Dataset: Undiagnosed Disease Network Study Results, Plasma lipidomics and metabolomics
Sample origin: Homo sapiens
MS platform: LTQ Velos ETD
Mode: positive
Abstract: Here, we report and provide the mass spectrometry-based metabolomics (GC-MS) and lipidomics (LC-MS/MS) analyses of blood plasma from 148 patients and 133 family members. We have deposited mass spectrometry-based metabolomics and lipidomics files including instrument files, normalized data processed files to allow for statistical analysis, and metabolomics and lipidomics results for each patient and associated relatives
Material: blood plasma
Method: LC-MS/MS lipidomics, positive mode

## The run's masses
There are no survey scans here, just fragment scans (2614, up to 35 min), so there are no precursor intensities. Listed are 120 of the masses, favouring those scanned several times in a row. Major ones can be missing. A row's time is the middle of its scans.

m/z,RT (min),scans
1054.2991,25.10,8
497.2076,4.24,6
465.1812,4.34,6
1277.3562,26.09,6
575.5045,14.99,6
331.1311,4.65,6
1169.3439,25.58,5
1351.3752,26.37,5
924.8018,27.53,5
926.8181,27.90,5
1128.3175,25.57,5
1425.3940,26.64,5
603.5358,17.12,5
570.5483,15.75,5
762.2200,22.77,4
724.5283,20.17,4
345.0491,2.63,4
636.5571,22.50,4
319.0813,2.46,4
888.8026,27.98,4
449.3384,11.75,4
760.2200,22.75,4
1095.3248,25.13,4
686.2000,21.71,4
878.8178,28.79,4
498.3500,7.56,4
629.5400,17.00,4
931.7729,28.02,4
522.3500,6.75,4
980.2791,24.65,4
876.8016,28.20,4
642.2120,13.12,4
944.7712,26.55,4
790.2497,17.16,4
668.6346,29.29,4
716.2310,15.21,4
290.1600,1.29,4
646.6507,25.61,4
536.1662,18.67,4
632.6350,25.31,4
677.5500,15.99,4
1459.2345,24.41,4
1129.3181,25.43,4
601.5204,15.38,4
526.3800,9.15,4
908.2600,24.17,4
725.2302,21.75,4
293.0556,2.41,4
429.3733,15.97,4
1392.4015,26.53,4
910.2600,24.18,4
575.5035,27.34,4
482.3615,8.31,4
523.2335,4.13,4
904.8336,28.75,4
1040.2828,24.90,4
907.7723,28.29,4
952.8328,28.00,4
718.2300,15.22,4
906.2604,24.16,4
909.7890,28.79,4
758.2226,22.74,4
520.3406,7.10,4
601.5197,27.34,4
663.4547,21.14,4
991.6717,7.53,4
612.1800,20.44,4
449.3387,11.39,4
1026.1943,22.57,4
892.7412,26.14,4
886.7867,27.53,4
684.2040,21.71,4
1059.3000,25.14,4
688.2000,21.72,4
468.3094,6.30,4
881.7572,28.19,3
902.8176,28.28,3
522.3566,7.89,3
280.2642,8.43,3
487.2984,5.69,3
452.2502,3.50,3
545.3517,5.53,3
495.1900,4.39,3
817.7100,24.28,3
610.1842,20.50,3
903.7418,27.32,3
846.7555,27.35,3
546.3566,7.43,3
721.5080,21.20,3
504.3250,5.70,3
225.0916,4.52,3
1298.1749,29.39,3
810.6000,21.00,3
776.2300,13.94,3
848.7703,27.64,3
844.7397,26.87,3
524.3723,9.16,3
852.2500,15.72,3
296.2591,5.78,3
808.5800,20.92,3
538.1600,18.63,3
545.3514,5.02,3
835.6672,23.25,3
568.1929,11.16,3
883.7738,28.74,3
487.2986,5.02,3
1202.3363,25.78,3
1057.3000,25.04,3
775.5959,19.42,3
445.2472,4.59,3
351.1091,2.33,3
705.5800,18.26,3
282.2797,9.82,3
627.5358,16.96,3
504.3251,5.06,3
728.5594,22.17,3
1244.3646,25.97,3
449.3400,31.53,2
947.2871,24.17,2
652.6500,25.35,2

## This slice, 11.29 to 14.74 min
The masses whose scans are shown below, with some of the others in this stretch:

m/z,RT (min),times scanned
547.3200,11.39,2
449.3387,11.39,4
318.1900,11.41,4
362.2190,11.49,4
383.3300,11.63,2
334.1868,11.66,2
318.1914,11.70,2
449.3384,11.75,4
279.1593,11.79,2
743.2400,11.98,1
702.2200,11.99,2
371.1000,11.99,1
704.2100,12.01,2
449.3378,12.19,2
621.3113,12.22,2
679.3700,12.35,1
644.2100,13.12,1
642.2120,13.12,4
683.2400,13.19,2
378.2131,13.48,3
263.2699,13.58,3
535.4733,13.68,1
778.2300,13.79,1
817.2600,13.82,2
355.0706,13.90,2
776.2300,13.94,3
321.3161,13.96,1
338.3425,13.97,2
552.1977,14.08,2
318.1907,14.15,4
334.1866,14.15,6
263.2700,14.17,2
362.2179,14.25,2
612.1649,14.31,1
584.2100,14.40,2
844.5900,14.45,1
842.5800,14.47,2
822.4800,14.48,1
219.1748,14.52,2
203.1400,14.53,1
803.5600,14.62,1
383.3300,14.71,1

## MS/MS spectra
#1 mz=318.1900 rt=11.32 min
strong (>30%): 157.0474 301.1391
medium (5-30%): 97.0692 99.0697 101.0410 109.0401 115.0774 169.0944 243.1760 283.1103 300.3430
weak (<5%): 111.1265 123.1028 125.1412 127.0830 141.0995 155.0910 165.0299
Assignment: The ion is C15H28NO6+. A better scan would help confirm this. Much of the strong signal is not assigned to this ion.

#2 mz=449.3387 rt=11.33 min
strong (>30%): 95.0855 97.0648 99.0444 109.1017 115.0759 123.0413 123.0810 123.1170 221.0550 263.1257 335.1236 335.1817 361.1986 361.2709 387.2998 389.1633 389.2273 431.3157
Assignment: Ion formula probably C26H45N2O4+. A better scan would help confirm this.

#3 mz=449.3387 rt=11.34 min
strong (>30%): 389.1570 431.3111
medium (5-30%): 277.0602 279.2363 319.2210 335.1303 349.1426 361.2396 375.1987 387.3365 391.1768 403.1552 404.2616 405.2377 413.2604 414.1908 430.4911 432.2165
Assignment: Ion formula probably C26H45N2O4+. A better scan would help confirm this. Much of the strong signal is not assigned to this ion.

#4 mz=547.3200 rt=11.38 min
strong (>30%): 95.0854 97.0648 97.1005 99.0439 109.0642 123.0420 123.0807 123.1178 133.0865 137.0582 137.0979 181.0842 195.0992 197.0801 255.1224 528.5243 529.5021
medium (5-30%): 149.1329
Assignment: Fragments with one fitting formula: 149.1329 C11H17+, 133.0865 C6H13O3+, 123.1178 C9H15+, 97.1005 C7H13+, 95.0854 C7H11+. Commonly read as 133.0865 (polyethylene glycol unit), though other structures fit.

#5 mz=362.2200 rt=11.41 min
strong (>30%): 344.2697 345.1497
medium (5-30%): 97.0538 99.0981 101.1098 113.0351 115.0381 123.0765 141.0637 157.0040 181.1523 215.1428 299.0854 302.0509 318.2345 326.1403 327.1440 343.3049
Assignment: The ion is C17H32NO7+. A better scan would help confirm this. Much of the strong signal is not assigned to this ion.

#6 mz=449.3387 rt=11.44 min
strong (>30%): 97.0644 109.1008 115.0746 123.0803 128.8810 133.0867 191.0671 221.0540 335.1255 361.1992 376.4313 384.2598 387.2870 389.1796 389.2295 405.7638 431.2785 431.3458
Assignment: Ion formula probably C26H45N2O4+. A better scan would help confirm this.

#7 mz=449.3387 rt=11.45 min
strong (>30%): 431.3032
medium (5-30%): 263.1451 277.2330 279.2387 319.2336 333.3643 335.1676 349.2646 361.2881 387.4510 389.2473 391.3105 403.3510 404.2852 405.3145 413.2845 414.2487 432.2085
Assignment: Ion formula probably C26H45N2O4+. A better scan would help confirm this.
Annotated peaks: 431.3032: C26H41NO4+•; 349.2646: C24H33N2+

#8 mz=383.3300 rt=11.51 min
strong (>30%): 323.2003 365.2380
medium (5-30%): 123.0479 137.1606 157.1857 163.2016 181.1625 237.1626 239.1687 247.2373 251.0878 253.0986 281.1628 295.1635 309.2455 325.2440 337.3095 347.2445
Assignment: Ion formula probably C27H43O+. A better scan would help confirm this.

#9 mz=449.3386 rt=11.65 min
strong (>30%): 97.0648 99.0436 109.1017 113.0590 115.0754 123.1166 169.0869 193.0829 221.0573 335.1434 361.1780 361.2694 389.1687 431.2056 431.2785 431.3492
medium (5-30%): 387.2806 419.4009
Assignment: Ion formula probably C26H45N2O4+. A better scan would help confirm this.

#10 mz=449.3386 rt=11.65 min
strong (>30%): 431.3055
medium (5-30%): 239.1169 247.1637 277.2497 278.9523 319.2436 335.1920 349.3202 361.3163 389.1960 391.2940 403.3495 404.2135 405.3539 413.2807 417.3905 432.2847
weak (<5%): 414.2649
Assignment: Ion formula probably C26H45N2O4+.

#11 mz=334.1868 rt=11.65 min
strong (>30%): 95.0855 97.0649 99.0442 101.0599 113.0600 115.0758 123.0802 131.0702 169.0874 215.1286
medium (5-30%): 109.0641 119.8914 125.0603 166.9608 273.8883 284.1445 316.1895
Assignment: C15H28NO7+; most likely C15H24O7 as [M+NH4]+. No structure assigned. A better scan would help confirm this.
Annotated peaks: 215.1286: C11H19O4+ (C4H9NO3 lost); 131.0702: C6H11O3+; 125.0603: C7H9O2+; 123.0802: C8H11O+; 115.0758: C6H11O2+; 113.0600: C6H9O2+; 109.0641: C7H9O+; 101.0599: C5H9O2+; 99.0442: C5H7O2+; 97.0649: C6H9O+; 95.0855: C7H11+

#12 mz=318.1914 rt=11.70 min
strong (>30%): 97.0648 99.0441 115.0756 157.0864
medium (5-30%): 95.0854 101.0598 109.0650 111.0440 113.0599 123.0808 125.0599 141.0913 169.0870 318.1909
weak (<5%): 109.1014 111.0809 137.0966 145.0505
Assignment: C15H28NO6+; most likely C15H24O6 as [M+NH4]+. No structure assigned.
Annotated peaks: 318.1909: C15H28NO6+ (precursor); 169.0870: C9H13O3+ (C6H15NO3 lost); 157.0864: C8H13O3+ (C7H15NO3 lost); 145.0505: C6H9O4+ (C9H19NO2 lost); 141.0913: C8H13O2+ (C7H15NO4 lost); 125.0599: C7H9O2+ (C8H19NO4 lost); 123.0808: C8H11O+ (C7H17NO5 lost); 115.0756: C6H11O2+; 113.0599: C6H9O2+; 111.0809: C7H11O+; 111.0440: C6H7O2+; 109.0650: C7H9O+; 101.0598: C5H9O2+; 99.0441: C5H7O2+; 97.0648: C6H9O+; 95.0854: C7H11+
Structure candidates for C15H24O6 [M+NH4]+, most likely first: CC=COC1C(C2COC(C)(C)O2)OC2OC(C)(C)OC21 (11%); not listed (89%)

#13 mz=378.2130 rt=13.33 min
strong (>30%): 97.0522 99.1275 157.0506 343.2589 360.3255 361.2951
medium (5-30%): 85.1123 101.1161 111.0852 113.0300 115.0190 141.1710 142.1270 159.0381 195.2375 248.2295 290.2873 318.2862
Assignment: No confident match or formula.

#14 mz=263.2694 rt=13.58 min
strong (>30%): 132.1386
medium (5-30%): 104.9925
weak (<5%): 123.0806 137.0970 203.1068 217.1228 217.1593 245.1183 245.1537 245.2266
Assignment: Ion formula probably C14H35N2O2+.
Annotated peaks: 132.1386: C7H18NO+ (C7H17NO lost)

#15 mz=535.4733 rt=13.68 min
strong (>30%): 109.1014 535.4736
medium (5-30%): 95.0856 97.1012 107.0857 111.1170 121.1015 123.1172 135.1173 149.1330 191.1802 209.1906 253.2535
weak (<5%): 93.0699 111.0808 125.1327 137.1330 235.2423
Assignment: Ion formula probably C34H63O4+.
Annotated peaks: 535.4736: C34H63O4+ (precursor); 253.2535: C17H33O+; 235.2423: C17H31+; 209.1906: C14H25O+; 191.1802: C14H23+; 149.1330: C11H17+; 137.1330: C10H17+; 135.1173: C10H15+; 125.1327: C9H17+; 123.1172: C9H15+; 121.1015: C9H13+; 111.1170: C8H15+; 111.0808: C7H11O+; 109.1014: C8H13+; 107.0857: C8H11+; 97.1012: C7H13+; 95.0856: C7H11+; 93.0699: C7H9+

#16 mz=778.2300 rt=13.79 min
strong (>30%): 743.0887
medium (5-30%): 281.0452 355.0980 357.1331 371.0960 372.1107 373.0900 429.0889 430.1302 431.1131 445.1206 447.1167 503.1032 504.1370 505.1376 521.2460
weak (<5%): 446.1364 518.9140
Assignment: Reads as siloxane background ion. A better scan would help confirm this.

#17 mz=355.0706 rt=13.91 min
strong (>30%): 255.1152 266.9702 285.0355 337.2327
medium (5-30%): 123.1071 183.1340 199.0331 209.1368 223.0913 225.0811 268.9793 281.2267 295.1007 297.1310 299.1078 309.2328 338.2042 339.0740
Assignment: Reads as siloxane background ion. A better scan would help confirm this.

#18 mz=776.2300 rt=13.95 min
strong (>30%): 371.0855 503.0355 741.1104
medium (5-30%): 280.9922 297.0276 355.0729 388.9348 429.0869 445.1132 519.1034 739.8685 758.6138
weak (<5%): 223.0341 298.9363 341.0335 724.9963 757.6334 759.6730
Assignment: Reads as siloxane background ion. A better scan would help confirm this.

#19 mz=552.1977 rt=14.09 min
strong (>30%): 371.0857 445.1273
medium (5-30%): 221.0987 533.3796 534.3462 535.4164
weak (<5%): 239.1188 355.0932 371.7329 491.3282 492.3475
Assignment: Reads as siloxane background ion. A better scan would help confirm this.

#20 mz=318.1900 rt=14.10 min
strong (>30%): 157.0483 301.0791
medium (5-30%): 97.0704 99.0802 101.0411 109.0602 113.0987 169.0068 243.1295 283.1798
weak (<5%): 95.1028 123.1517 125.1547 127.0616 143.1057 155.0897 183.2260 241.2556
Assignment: The ion is C15H28NO6+. A better scan would help confirm this. Much of the strong signal is not assigned to this ion.

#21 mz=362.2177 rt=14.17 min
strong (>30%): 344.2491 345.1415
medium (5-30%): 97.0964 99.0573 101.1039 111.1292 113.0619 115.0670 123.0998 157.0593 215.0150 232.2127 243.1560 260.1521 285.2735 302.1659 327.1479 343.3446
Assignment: The ion is C17H32NO7+. A better scan would help confirm this. Much of the strong signal is not assigned to this ion.

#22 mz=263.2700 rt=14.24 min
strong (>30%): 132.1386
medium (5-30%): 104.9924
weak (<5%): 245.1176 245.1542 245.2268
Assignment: Ion formula probably C14H35N2O2+.
Annotated peaks: 132.1386: C7H18NO+ (C7H17NO lost)

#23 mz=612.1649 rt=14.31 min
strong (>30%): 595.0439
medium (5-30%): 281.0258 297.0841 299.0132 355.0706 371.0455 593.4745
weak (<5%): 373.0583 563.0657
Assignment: Reads as siloxane background ion. A better scan would help confirm this.

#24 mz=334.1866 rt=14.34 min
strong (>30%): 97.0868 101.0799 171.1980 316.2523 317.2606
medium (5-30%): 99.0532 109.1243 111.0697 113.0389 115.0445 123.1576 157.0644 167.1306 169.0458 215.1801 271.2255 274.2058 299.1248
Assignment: Fragments with one fitting formula: 113.0389 C9H5+.

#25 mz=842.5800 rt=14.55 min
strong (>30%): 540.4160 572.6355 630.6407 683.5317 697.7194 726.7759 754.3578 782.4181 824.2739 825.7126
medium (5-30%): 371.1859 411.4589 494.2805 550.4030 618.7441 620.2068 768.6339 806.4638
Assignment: Ion formula probably C50H76N5O6+. This ion alone may not settle the call. Much of the strong signal is not assigned to this ion.

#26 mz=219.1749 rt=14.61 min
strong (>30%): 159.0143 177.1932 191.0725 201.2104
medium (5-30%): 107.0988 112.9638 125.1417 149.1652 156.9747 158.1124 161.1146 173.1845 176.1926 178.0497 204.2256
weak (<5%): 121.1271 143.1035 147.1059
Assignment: Ion formula probably C15H23O+. A better scan would help confirm this. Much of the strong signal is not assigned to this ion.

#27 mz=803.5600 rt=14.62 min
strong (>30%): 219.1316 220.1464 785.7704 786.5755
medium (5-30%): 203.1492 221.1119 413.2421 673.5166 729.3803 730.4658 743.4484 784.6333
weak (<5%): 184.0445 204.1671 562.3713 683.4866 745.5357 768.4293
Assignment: Ion formula probably C48H73N4O6+. The selected precursor is its M+2 isotope peak.

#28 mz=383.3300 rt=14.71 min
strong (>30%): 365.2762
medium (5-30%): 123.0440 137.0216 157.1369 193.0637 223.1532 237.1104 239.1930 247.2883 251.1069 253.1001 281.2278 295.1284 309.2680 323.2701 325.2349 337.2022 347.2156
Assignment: Ion formula probably C27H43O+. A better scan would help confirm this.

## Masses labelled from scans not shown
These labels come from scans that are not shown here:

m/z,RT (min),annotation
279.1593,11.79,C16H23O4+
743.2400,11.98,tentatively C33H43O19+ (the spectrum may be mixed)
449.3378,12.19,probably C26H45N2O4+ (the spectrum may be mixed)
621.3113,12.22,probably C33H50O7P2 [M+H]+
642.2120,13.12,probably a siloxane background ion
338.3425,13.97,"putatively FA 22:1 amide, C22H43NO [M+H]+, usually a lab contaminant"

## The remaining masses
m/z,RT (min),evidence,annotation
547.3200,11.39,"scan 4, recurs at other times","no label (perhaps background, or a peak's tail)"
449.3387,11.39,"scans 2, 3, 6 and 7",tentatively C26H45N2O4+
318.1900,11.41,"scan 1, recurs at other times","probably C15H28NO6+ (the spectrum may be mixed) (perhaps background, or a peak's tail)"
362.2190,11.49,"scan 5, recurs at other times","probably C17H32NO7+ (the spectrum may be mixed) (perhaps background, or a peak's tail)"
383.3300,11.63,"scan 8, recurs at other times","tentatively C27H43O+ (perhaps background, or a peak's tail)"
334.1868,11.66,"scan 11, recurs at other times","probably C15H24O7 [M+NH4]+ (perhaps background, or a peak's tail)"
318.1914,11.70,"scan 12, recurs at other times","probably C15H24O6 [M+NH4]+ (perhaps background, or a peak's tail)"
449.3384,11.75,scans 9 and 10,tentatively C26H45N2O4+
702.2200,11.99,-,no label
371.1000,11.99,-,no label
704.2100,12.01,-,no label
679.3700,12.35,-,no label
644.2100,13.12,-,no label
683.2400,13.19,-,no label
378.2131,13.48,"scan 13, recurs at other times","no label (perhaps background, or a peak's tail)"
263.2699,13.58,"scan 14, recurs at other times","tentatively C14H35N2O2+ (perhaps background, or a peak's tail)"
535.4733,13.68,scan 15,tentatively C34H63O4+
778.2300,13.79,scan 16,probably a siloxane background ion
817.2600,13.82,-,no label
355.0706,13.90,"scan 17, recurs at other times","probably a siloxane background ion (perhaps background, or a peak's tail)"
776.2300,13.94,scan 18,probably a siloxane background ion
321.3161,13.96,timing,"probably [M+H-NH3]+ of the molecule that gives 338.3425 (putatively FA 22:1 amide), usually a lab contaminant"
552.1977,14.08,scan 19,probably a siloxane background ion
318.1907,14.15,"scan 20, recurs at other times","probably C15H28NO6+ (the spectrum may be mixed) (perhaps background, or a peak's tail)"
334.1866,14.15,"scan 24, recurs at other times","no label (perhaps background, or a peak's tail)"
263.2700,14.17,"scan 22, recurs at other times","tentatively C14H35N2O2+ (perhaps background, or a peak's tail)"
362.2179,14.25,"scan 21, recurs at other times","probably C17H32NO7+ (the spectrum may be mixed) (perhaps background, or a peak's tail)"
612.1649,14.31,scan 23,probably a siloxane background ion
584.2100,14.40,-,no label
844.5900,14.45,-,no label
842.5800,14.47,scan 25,tentatively C50H76N5O6+ (the spectrum may be mixed)
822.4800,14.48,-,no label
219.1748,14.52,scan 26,tentatively C15H23O+ (the spectrum may be mixed)
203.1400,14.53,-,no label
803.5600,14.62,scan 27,perhaps an isotope peak of C48H73N4O6+
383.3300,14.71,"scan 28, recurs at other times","tentatively C27H43O+ (perhaps background, or a peak's tail)"

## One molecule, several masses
- At 13.97 min, 2 masses probably come from one molecule, putatively FA 22:1 amide (C22H43NO), usually a lab contaminant: 338.3425 [M+H]+ and 321.3161 [M+H-NH3]+.